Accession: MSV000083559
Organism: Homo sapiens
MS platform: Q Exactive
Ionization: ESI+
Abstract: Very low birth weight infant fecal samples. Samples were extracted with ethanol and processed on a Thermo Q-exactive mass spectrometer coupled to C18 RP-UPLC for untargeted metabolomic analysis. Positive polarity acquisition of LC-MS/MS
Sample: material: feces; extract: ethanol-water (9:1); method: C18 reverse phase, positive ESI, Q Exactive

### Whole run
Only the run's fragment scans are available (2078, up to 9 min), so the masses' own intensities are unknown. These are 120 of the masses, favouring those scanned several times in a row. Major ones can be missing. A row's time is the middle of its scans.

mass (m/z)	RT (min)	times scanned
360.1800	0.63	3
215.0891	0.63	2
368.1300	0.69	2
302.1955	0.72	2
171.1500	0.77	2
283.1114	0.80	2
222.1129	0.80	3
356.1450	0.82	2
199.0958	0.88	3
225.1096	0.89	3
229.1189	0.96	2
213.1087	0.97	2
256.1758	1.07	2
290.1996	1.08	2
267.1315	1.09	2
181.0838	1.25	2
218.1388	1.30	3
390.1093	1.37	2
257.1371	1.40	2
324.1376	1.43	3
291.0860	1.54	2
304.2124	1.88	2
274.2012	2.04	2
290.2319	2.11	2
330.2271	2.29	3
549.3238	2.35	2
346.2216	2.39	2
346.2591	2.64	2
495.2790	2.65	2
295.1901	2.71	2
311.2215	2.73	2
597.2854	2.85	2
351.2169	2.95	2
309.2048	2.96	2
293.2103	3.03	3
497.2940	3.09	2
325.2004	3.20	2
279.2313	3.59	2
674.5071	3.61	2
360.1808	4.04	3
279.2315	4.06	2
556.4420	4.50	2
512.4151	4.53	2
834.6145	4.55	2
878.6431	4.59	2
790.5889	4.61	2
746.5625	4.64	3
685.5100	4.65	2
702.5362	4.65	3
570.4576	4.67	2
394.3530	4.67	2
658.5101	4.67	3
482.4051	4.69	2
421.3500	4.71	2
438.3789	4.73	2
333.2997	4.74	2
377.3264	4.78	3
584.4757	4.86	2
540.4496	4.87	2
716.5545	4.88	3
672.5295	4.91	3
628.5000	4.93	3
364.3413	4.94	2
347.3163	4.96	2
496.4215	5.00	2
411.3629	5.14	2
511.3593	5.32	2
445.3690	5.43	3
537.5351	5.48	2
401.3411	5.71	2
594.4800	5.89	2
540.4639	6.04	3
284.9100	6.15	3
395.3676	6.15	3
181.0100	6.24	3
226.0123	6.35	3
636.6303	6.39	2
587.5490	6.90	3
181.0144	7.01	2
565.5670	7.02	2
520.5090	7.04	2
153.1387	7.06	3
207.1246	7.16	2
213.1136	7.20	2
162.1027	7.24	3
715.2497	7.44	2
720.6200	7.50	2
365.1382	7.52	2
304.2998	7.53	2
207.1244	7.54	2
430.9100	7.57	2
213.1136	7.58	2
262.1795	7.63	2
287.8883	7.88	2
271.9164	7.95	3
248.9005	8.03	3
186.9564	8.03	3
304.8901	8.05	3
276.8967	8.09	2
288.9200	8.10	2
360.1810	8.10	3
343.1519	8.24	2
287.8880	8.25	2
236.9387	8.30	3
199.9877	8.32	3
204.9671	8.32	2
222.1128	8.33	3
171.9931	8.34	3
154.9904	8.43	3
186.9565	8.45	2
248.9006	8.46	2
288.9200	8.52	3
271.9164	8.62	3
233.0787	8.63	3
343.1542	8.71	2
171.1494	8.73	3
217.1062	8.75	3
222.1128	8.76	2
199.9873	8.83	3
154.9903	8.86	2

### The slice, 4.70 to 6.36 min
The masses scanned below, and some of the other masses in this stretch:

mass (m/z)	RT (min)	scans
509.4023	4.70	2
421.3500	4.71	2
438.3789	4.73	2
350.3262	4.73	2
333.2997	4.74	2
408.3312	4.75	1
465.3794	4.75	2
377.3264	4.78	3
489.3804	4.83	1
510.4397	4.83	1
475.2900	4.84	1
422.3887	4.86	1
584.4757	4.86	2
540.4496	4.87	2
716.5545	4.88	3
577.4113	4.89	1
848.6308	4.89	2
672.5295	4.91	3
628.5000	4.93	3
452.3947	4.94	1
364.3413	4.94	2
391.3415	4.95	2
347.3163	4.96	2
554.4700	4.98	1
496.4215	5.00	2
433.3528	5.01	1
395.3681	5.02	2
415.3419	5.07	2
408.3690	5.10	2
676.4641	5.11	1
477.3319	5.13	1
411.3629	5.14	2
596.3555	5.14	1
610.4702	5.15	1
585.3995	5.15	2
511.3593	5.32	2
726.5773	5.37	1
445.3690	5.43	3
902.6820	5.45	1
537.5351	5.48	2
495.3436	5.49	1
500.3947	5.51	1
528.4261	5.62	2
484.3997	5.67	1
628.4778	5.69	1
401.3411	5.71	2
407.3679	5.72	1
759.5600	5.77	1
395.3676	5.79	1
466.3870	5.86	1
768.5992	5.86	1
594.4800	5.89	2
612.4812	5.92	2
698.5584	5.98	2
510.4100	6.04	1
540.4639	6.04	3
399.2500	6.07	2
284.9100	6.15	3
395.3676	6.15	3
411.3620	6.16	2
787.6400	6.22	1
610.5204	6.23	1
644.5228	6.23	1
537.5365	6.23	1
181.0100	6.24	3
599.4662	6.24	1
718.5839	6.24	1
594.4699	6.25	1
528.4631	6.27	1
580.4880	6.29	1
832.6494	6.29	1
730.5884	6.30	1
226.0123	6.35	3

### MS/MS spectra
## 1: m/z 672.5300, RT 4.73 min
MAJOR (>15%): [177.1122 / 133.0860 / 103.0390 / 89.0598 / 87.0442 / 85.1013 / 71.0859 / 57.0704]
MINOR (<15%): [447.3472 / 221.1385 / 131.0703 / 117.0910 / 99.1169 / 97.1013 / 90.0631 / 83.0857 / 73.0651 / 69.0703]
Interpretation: [M+NH4]+ of C34H70O11; a weak lead is CCCCCCCCCCCCCCOCCOCCOCCOCCOCCOCCOCCOCCOCCOCCO or something close to it. Confidence 0.59. Likely class: Organooxygen compounds.

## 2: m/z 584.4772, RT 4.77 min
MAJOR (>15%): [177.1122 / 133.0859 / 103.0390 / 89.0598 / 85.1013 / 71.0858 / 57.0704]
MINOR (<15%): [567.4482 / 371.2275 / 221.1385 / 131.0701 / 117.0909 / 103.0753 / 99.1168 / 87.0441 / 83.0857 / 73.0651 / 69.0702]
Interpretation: [M+NH4]+ of C30H62O9; a weak lead is CCCCCCCCCCCCCCOCCOCCOCCOCCOCCOCCOCCOCCO or something close to it. Confidence 0.51. Likely class: Organooxygen compounds.

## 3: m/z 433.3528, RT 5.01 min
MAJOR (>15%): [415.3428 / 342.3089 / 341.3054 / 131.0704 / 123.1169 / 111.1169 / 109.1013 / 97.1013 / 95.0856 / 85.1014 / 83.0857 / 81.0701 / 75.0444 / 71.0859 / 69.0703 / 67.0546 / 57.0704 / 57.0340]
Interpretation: Precursor loses H2O to 415.3428. [M+H]+ of C24H48O6; a weak lead is 3-(2,3-Dihydroxypropoxy)-2-hydroxypropyl stearate, CCCCCCCCCCCCCCCCCC(=O)OCC(O)COCC(O)CO or something close to it. Confidence 0.58. Likely class: Glycerolipids.

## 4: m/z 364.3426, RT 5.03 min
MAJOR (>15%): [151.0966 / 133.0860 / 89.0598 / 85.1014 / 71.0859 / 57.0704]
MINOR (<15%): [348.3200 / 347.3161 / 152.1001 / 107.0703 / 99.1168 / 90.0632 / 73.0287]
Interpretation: Precursor loses NH3 to 347.3161. [M+NH4]+ of C20H42O4; probably 2-[2-(2-tetradecoxyethoxy)ethoxy]ethanol, CCCCCCCCCCCCCCOCCOCCOCCO or a near isomer. Confidence 0.70. Likely class: Organooxygen compounds.

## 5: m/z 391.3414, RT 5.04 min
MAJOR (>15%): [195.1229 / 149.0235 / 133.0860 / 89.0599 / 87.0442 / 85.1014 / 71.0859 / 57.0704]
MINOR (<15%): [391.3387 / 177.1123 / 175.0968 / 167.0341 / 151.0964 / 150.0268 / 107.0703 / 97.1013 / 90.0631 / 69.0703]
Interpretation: Ion C22H47O5+, likely [M+H]+ of C22H46O5; structure open. Confidence 0.98. Likely class: Organooxygen compounds.
Candidates for C22H46O5 [M+H]+, with the chance of each: 2-[2-[2-(2-tetradecoxyethoxy)ethoxy]ethoxy]ethanol, CCCCCCCCCCCCCCOCCOCCOCCOCCO: 46%; none of these: 54%

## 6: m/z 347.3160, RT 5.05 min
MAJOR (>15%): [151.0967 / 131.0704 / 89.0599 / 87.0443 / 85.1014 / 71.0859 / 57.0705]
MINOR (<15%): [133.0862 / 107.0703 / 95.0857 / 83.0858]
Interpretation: Appears at about the same time as scan 4, and the two masses fit one molecule, C20H42O4, as [M+NH4]+ there and [M+H]+ here. [M+H]+ of C20H42O4; probably 2-[2-(2-tetradecoxyethoxy)ethoxy]ethanol, CCCCCCCCCCCCCCOCCOCCOCCO or a near isomer. Confidence 0.70. Likely class: Organooxygen compounds.

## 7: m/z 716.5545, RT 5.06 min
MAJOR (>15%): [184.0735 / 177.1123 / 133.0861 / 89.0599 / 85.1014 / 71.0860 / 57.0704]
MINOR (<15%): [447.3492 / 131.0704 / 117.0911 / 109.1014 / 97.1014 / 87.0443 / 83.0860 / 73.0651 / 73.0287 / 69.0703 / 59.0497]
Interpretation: By mass alone: 89.0599 C4H9O2+, 87.0443 C4H7O2+, 85.1014 C6H13+, 71.0860 C5H11+, 57.0704 C4H9+. Possible markers: 89.0599 (polyethylene glycol unit).

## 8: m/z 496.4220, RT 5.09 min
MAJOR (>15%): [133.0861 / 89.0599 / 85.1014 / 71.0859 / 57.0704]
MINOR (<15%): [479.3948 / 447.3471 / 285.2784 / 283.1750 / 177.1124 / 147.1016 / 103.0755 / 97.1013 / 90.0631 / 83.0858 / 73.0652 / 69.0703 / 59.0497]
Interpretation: [M+NH4]+ of C26H54O7; a weak lead is 3,6,9,12,15,18-Hexaoxadotriacontan-1-ol, CCCCCCCCCCCCCCOCCOCCOCCOCCOCCOCCO or something close to it. Confidence 0.57.

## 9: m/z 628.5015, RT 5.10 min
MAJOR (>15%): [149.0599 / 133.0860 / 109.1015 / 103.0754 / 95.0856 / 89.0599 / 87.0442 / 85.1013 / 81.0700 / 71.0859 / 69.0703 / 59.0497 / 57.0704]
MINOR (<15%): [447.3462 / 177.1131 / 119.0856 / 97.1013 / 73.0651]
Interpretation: Ion C32H70NO10+, likely [M+NH4]+ of C32H66O10; structure open. Confidence 0.75.
Candidates for C32H66O10 [M+NH4]+, with the chance of each: CCCCCCCCCCCCCCOCCOCCOCCOCCOCCOCCOCCOCCOCCO: 38%; CCCCCCCCCCCCOCC(CC)OCCOCCOCCOCCOCCOCCOCCOCCO: 7%; CCCCCCCCCCCCOCCCCOCCOCCOCCOCCOCCOCCOCCOCCO: 3%; none of these: 52%

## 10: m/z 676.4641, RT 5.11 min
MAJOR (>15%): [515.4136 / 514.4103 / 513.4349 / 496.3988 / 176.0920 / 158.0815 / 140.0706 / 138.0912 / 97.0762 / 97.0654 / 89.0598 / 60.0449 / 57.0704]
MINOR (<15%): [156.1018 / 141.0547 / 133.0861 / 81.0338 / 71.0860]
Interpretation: Precursor loses C6H10O5 to 514.4103, C6H12O6 to 496.3988. By mass alone: 97.0762 C5H9N2+, 97.0654 C6H9O+, 89.0598 C4H9O2+, 60.0449 C2H6NO+, 57.0704 C4H9+. Possible markers: 89.0598 (polyethylene glycol unit).

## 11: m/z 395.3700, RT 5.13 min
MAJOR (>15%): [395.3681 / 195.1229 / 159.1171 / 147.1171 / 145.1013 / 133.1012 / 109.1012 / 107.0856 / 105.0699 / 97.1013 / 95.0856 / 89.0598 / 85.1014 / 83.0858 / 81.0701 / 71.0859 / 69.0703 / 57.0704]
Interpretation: Ion C29H47+, likely [M+H-2H2O]+ of C29H50O2; structure open. Confidence 0.86. Likely class: Steroids and steroid derivatives.

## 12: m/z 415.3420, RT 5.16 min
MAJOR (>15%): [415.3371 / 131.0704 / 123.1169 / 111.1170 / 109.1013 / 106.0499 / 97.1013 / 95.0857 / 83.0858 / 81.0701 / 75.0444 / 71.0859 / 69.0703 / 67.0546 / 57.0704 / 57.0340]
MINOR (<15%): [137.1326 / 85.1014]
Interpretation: Elutes with scan 3, and the two masses fit one molecule, C24H48O6, as [M+H]+ there and [M+H-H2O]+ here. That would make the ion C24H47O5+.
Candidates for C24H48O6 [M+H-H2O]+, with the chance of each: 3-(2,3-Dihydroxypropoxy)-2-hydroxypropyl stearate, CCCCCCCCCCCCCCCCCC(=O)OCC(O)COCC(O)CO: 11%; [2-(2,3-dihydroxypropoxy)-3-hydroxypropyl] octadecanoate, CCCCCCCCCCCCCCCCCC(=O)OCC(CO)OCC(O)CO: 3%; none of these: 86%

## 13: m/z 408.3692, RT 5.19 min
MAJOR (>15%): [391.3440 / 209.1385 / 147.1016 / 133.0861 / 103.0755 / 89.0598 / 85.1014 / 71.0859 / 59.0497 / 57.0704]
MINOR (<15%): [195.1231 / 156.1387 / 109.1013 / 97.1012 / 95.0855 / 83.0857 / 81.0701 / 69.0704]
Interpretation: Precursor loses NH3 to 391.3440. [M+NH4]+ of C22H46O5; a weak lead is 1-[2-[2-[2-(2-methoxyethoxy)ethoxy]ethoxy]ethoxy]tridecane, CCCCCCCCCCCCCOCCOCCOCCOCCOC or something close to it. Confidence 0.70. Likely class: Organooxygen compounds.

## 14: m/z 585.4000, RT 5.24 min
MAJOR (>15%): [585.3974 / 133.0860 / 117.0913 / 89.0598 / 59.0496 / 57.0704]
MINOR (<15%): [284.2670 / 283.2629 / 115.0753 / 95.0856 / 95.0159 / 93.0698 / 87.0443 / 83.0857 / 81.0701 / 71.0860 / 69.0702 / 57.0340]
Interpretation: By mass alone: 117.0913 C6H13O2+, 89.0598 C4H9O2+, 71.0860 C5H11+, 59.0496 C3H7O+, 57.0704 C4H9+. Possible markers: 89.0598 (polyethylene glycol unit). Formula candidates: C32H57O9+, score 0.58. Top candidate: [M+H]+ of C32H56O9.

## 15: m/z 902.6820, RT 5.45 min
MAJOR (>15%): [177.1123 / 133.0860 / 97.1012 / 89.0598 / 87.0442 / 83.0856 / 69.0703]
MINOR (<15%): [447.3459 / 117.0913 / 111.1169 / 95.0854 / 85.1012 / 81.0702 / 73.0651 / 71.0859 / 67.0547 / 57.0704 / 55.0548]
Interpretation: Ion C46H96NO15+, likely [M+NH4]+ of C46H92O15; structure open. Confidence 0.76.
Candidates for C46H92O15 [M+NH4]+, with the chance of each: CCCCCCCCC=CCCCCCCCCOCCOCCOCCOCCOCCOCCOCCOCCOCCOCCOCCOCCOCCOCCO (in silico): 7%; CCCCCCCCCCCCCCCCCCCC(=O)OCCOCCOCCOCCOCCOCCOCCOCCOCCOCCOCCOCCOCCO: 6%; none of these: 87%

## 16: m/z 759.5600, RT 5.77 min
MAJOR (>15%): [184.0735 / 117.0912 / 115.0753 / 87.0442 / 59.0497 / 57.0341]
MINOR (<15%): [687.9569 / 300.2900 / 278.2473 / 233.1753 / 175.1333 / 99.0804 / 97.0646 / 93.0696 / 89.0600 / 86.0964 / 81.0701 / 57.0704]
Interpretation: By mass alone: 87.0442 C4H7O2+, 86.0964 C5H12N+, 81.0701 C6H9+, 59.0497 C3H7O+, 57.0341 C3H5O+.

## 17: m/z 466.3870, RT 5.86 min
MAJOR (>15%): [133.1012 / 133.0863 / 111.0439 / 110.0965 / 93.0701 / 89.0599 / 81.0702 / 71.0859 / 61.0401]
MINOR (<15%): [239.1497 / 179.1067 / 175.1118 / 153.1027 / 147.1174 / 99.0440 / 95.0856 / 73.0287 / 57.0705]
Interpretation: Tentative composition C28H52NO4+. This scan alone may not settle the call. Confidence 0.86.

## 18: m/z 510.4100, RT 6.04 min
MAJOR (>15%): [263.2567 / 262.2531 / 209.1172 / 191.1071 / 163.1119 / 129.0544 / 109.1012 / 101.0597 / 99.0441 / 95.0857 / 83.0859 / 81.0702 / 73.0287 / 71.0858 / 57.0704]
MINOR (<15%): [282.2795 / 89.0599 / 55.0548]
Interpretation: By mass alone: 95.0857 C7H11+, 83.0859 C6H11+, 81.0702 C6H9+, 73.0287 C3H5O2+, 71.0858 C5H11+.

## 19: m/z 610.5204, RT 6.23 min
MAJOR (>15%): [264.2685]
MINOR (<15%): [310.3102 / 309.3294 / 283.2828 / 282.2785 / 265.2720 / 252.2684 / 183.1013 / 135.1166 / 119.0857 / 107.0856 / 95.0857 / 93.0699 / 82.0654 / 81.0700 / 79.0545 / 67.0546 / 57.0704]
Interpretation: Probably Cer 40:7;O2, C40H67NO3, as [M+H]+. Confidence 0.78.

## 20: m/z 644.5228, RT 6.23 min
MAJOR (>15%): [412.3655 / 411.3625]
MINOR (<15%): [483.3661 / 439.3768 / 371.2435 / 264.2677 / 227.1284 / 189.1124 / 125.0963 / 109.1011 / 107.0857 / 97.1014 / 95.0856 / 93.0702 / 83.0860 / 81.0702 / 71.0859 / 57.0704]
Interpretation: By mass alone: 81.0702 C6H9+, 57.0704 C4H9+.

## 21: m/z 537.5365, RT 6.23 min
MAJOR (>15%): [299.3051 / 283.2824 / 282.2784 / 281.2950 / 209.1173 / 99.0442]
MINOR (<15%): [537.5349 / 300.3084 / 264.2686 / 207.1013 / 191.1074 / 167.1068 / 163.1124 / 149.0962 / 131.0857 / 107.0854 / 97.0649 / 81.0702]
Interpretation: [M+H]+ of C34H68N2O2; a weak lead is N-[2-(hexadecanoylamino)ethyl]hexadecanamide, CCCCCCCCCCCCCCCC(=O)NCCNC(=O)CCCCCCCCCCCCCCC or something close to it. Confidence 0.63. Likely class: Fatty Acyls. This scan alone may not settle the call.

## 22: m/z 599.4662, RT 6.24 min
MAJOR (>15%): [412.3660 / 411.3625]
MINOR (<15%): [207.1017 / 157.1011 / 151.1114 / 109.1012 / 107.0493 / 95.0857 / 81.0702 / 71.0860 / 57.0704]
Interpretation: Ion C38H63O5+, likely [M+H]+ of C38H62O5; structure open. Confidence 0.79. Likely class: Steroids and steroid derivatives.
Candidates for C38H62O5 [M+H]+, with the chance of each: CCC(CCC(C)C1CCC2C3C(=O)C=C4CC(OC(=O)CCCCCCCC(=O)O)CCC4(C)C3CCC12C)C(C)C (in silico): 13%; CCCCCCCCCCCCC=CC12C(=O)OC3(C)OC4(C)OC(=O)C(=CC1CCCCCCCCCCCC)C4C32: 6%; none of these: 81%

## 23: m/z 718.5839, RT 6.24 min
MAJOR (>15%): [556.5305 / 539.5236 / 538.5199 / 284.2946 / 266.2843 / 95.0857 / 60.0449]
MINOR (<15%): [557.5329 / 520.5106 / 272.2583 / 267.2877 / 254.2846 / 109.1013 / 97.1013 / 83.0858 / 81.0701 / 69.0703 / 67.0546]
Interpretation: Precursor loses C6H10O5 to 556.5305, C6H12O6 to 538.5199. Tentatively the lipid HexCer 34:0;O3 (C40H79NO9, [M+H]+). Confidence 0.52.

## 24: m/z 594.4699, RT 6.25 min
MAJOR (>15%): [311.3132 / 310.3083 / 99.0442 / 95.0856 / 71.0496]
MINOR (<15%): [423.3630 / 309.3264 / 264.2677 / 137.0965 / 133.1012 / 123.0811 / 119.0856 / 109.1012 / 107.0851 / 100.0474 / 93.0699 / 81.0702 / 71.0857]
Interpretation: By mass alone: 109.1012 C8H13+, 95.0856 C7H11+, 93.0699 C7H9+, 81.0702 C6H9+, 71.0496 C4H7O+.

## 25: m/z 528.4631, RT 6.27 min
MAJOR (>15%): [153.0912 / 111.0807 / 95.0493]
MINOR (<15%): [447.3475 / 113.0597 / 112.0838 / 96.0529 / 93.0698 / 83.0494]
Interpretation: Tentative composition C31H62NO5+. Another ion of the same compound would help confirm this. Confidence 0.65.

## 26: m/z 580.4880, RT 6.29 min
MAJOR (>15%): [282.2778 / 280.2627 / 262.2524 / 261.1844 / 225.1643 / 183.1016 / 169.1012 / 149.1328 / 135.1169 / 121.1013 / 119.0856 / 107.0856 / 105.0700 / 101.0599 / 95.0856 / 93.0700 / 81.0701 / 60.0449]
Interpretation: By mass alone: 135.1169 C10H15+, 119.0856 C9H11+, 105.0700 C8H9+, 81.0701 C6H9+, 60.0449 C2H6NO+.

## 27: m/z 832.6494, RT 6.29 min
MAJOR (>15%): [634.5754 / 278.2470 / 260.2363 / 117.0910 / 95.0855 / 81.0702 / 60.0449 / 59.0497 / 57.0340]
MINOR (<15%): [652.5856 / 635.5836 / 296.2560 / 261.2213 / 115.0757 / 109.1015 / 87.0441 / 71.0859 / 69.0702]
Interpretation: Precursor loses C6H12O6 to 652.5856. By mass alone: 95.0855 C7H11+, 81.0702 C6H9+, 60.0449 C2H6NO+, 59.0497 C3H7O+, 57.0340 C3H5O+.

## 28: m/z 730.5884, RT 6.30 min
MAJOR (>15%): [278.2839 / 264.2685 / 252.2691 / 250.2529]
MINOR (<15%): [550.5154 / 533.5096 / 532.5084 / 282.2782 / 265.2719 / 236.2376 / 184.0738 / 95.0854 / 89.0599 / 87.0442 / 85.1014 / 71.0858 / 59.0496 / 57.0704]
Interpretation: By mass alone: 89.0599 C4H9O2+, 87.0442 C4H7O2+, 71.0858 C5H11+, 59.0496 C3H7O+.

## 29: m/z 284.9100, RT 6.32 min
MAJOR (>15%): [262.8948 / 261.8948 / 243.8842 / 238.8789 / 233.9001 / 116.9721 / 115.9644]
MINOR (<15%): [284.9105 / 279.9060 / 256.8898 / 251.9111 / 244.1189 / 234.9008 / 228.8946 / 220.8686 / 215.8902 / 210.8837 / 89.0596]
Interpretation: Reads as inorganic or metal-containing ion. Confidence 0.80.

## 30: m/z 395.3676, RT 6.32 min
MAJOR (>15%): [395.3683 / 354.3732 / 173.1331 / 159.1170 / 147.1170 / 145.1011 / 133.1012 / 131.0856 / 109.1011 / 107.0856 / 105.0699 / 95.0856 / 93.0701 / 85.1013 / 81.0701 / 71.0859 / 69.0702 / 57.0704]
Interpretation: Ion C29H47+, likely [M+H-2H2O]+ of C29H50O2; structure open. Confidence 0.85. Likely class: Steroids and steroid derivatives.

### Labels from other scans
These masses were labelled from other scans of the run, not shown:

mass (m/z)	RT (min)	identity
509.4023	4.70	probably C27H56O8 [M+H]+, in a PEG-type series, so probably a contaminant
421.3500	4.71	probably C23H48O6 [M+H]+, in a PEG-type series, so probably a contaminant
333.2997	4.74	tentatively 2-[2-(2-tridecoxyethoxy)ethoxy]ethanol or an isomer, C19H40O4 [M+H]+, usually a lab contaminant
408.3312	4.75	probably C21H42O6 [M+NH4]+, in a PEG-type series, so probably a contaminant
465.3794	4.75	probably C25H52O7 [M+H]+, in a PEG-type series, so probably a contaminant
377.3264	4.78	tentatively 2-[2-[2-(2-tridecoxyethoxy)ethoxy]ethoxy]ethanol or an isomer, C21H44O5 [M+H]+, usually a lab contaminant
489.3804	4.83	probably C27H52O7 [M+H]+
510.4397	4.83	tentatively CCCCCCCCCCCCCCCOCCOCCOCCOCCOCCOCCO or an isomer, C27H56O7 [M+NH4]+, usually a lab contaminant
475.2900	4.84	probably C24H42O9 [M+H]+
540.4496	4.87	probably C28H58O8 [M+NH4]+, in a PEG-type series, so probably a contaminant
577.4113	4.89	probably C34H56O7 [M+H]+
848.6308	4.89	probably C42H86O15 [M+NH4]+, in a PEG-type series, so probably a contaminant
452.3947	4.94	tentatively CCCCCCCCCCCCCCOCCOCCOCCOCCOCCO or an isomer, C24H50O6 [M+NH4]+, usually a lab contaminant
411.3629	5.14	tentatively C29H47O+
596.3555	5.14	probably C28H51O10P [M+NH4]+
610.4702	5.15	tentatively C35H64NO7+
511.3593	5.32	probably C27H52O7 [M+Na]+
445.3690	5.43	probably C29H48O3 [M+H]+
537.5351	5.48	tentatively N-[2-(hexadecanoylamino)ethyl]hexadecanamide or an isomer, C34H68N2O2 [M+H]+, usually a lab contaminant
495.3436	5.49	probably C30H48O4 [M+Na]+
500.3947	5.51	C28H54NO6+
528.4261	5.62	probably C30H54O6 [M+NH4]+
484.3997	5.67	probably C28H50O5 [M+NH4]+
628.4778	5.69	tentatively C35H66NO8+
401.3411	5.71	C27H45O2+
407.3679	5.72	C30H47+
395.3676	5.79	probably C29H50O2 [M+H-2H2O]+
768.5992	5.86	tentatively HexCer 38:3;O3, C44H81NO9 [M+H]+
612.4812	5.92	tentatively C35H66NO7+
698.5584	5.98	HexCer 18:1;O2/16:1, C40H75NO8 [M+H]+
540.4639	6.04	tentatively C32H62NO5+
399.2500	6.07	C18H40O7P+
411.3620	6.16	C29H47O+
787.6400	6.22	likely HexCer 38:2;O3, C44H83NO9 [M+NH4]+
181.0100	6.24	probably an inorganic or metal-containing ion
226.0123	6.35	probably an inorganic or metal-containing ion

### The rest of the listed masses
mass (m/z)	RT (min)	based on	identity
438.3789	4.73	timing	probably [M+NH4]+ of the molecule that gives 421.3500 (C23H48O6), in a PEG-type series, so probably a contaminant
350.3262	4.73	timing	probably [M+NH4]+ of the molecule that gives 333.2997 (tentatively 2-[2-(2-tridecoxyethoxy)ethoxy]ethanol or an isomer), usually a lab contaminant
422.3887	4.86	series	likely an ethoxylated polymer, one of a series 44.026 Da apart in neutral mass
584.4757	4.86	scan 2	tentatively CCCCCCCCCCCCCCOCCOCCOCCOCCOCCOCCOCCOCCO or an isomer, C30H62O9 [M+NH4]+, usually a lab contaminant
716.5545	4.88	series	likely an ethoxylated polymer, one of a series 44.026 Da apart in neutral mass
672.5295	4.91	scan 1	tentatively CCCCCCCCCCCCCCOCCOCCOCCOCCOCCOCCOCCOCCOCCOCCO or an isomer, C34H70O11 [M+NH4]+, usually a lab contaminant
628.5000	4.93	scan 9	probably C32H66O10 [M+NH4]+, in a PEG-type series, so probably a contaminant
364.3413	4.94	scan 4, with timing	probably [M+NH4]+ of the molecule that gives 347.3163 (likely 2-[2-(2-tetradecoxyethoxy)ethoxy]ethanol or an isomer), usually a lab contaminant
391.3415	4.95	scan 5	probably C22H46O5 [M+H]+
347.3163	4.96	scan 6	likely 2-[2-(2-tetradecoxyethoxy)ethoxy]ethanol or an isomer, C20H42O4 [M+H]+, usually a lab contaminant
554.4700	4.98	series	likely an ethoxylated polymer, one of a series 44.026 Da apart in neutral mass
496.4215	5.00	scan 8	tentatively 3,6,9,12,15,18-Hexaoxadotriacontan-1-ol or an isomer, C26H54O7 [M+NH4]+, usually a lab contaminant
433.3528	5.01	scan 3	tentatively 3-(2,3-Dihydroxypropoxy)-2-hydroxypropyl stearate or an isomer, C24H48O6 [M+H]+, usually a lab contaminant
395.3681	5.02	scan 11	probably C29H50O2 [M+H-2H2O]+
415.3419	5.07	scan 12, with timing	probably [M+H-H2O]+ of the molecule that gives 433.3528 (C24H48O6), usually a lab contaminant
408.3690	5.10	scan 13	tentatively 1-[2-[2-[2-(2-methoxyethoxy)ethoxy]ethoxy]ethoxy]tridecane or an isomer, C22H46O5 [M+NH4]+, usually a lab contaminant
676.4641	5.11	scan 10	unlabelled
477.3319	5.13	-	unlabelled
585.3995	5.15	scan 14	unlabelled
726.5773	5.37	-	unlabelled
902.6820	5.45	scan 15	probably C46H92O15 [M+NH4]+
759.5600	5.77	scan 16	unlabelled
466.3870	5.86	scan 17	tentatively C28H52NO4+
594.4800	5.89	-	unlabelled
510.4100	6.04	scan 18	unlabelled
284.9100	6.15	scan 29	probably an inorganic or metal-containing ion
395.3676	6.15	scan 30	probably C29H50O2 [M+H-2H2O]+
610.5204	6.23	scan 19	likely Cer 40:7;O2, C40H67NO3 [M+H]+
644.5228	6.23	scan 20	unlabelled
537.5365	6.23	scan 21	tentatively N-[2-(hexadecanoylamino)ethyl]hexadecanamide or an isomer, C34H68N2O2 [M+H]+, usually a lab contaminant
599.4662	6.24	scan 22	probably C38H62O5 [M+H]+
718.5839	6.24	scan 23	tentatively HexCer 34:0;O3, C40H79NO9 [M+H]+
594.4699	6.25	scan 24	unlabelled
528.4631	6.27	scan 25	tentatively C31H62NO5+
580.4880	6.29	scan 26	unlabelled
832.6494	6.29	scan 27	unlabelled
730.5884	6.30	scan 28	unlabelled

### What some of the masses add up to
- At 4.71 min, 2 masses probably come from one molecule, C23H48O6, in a PEG-type series, so probably a contaminant: 421.3500 [M+H]+ and 438.3789 [M+NH4]+.
- At 4.74 min, 2 masses probably come from one molecule, tentatively 2-[2-(2-tridecoxyethoxy)ethoxy]ethanol or an isomer (C19H40O4), usually a lab contaminant: 333.2997 [M+H]+ and 350.3262 [M+NH4]+.
- At 4.96 min, 2 masses probably come from one molecule, likely 2-[2-(2-tetradecoxyethoxy)ethoxy]ethanol or an isomer (C20H42O4), usually a lab contaminant: 347.3163 [M+H]+ and 364.3413 [M+NH4]+.
- At 5.01 min, 2 masses probably come from one molecule, tentatively 3-(2,3-Dihydroxypropoxy)-2-hydroxypropyl stearate or an isomer (C24H48O6), usually a lab contaminant: 433.3528 [M+H]+ and 415.3419 [M+H-H2O]+.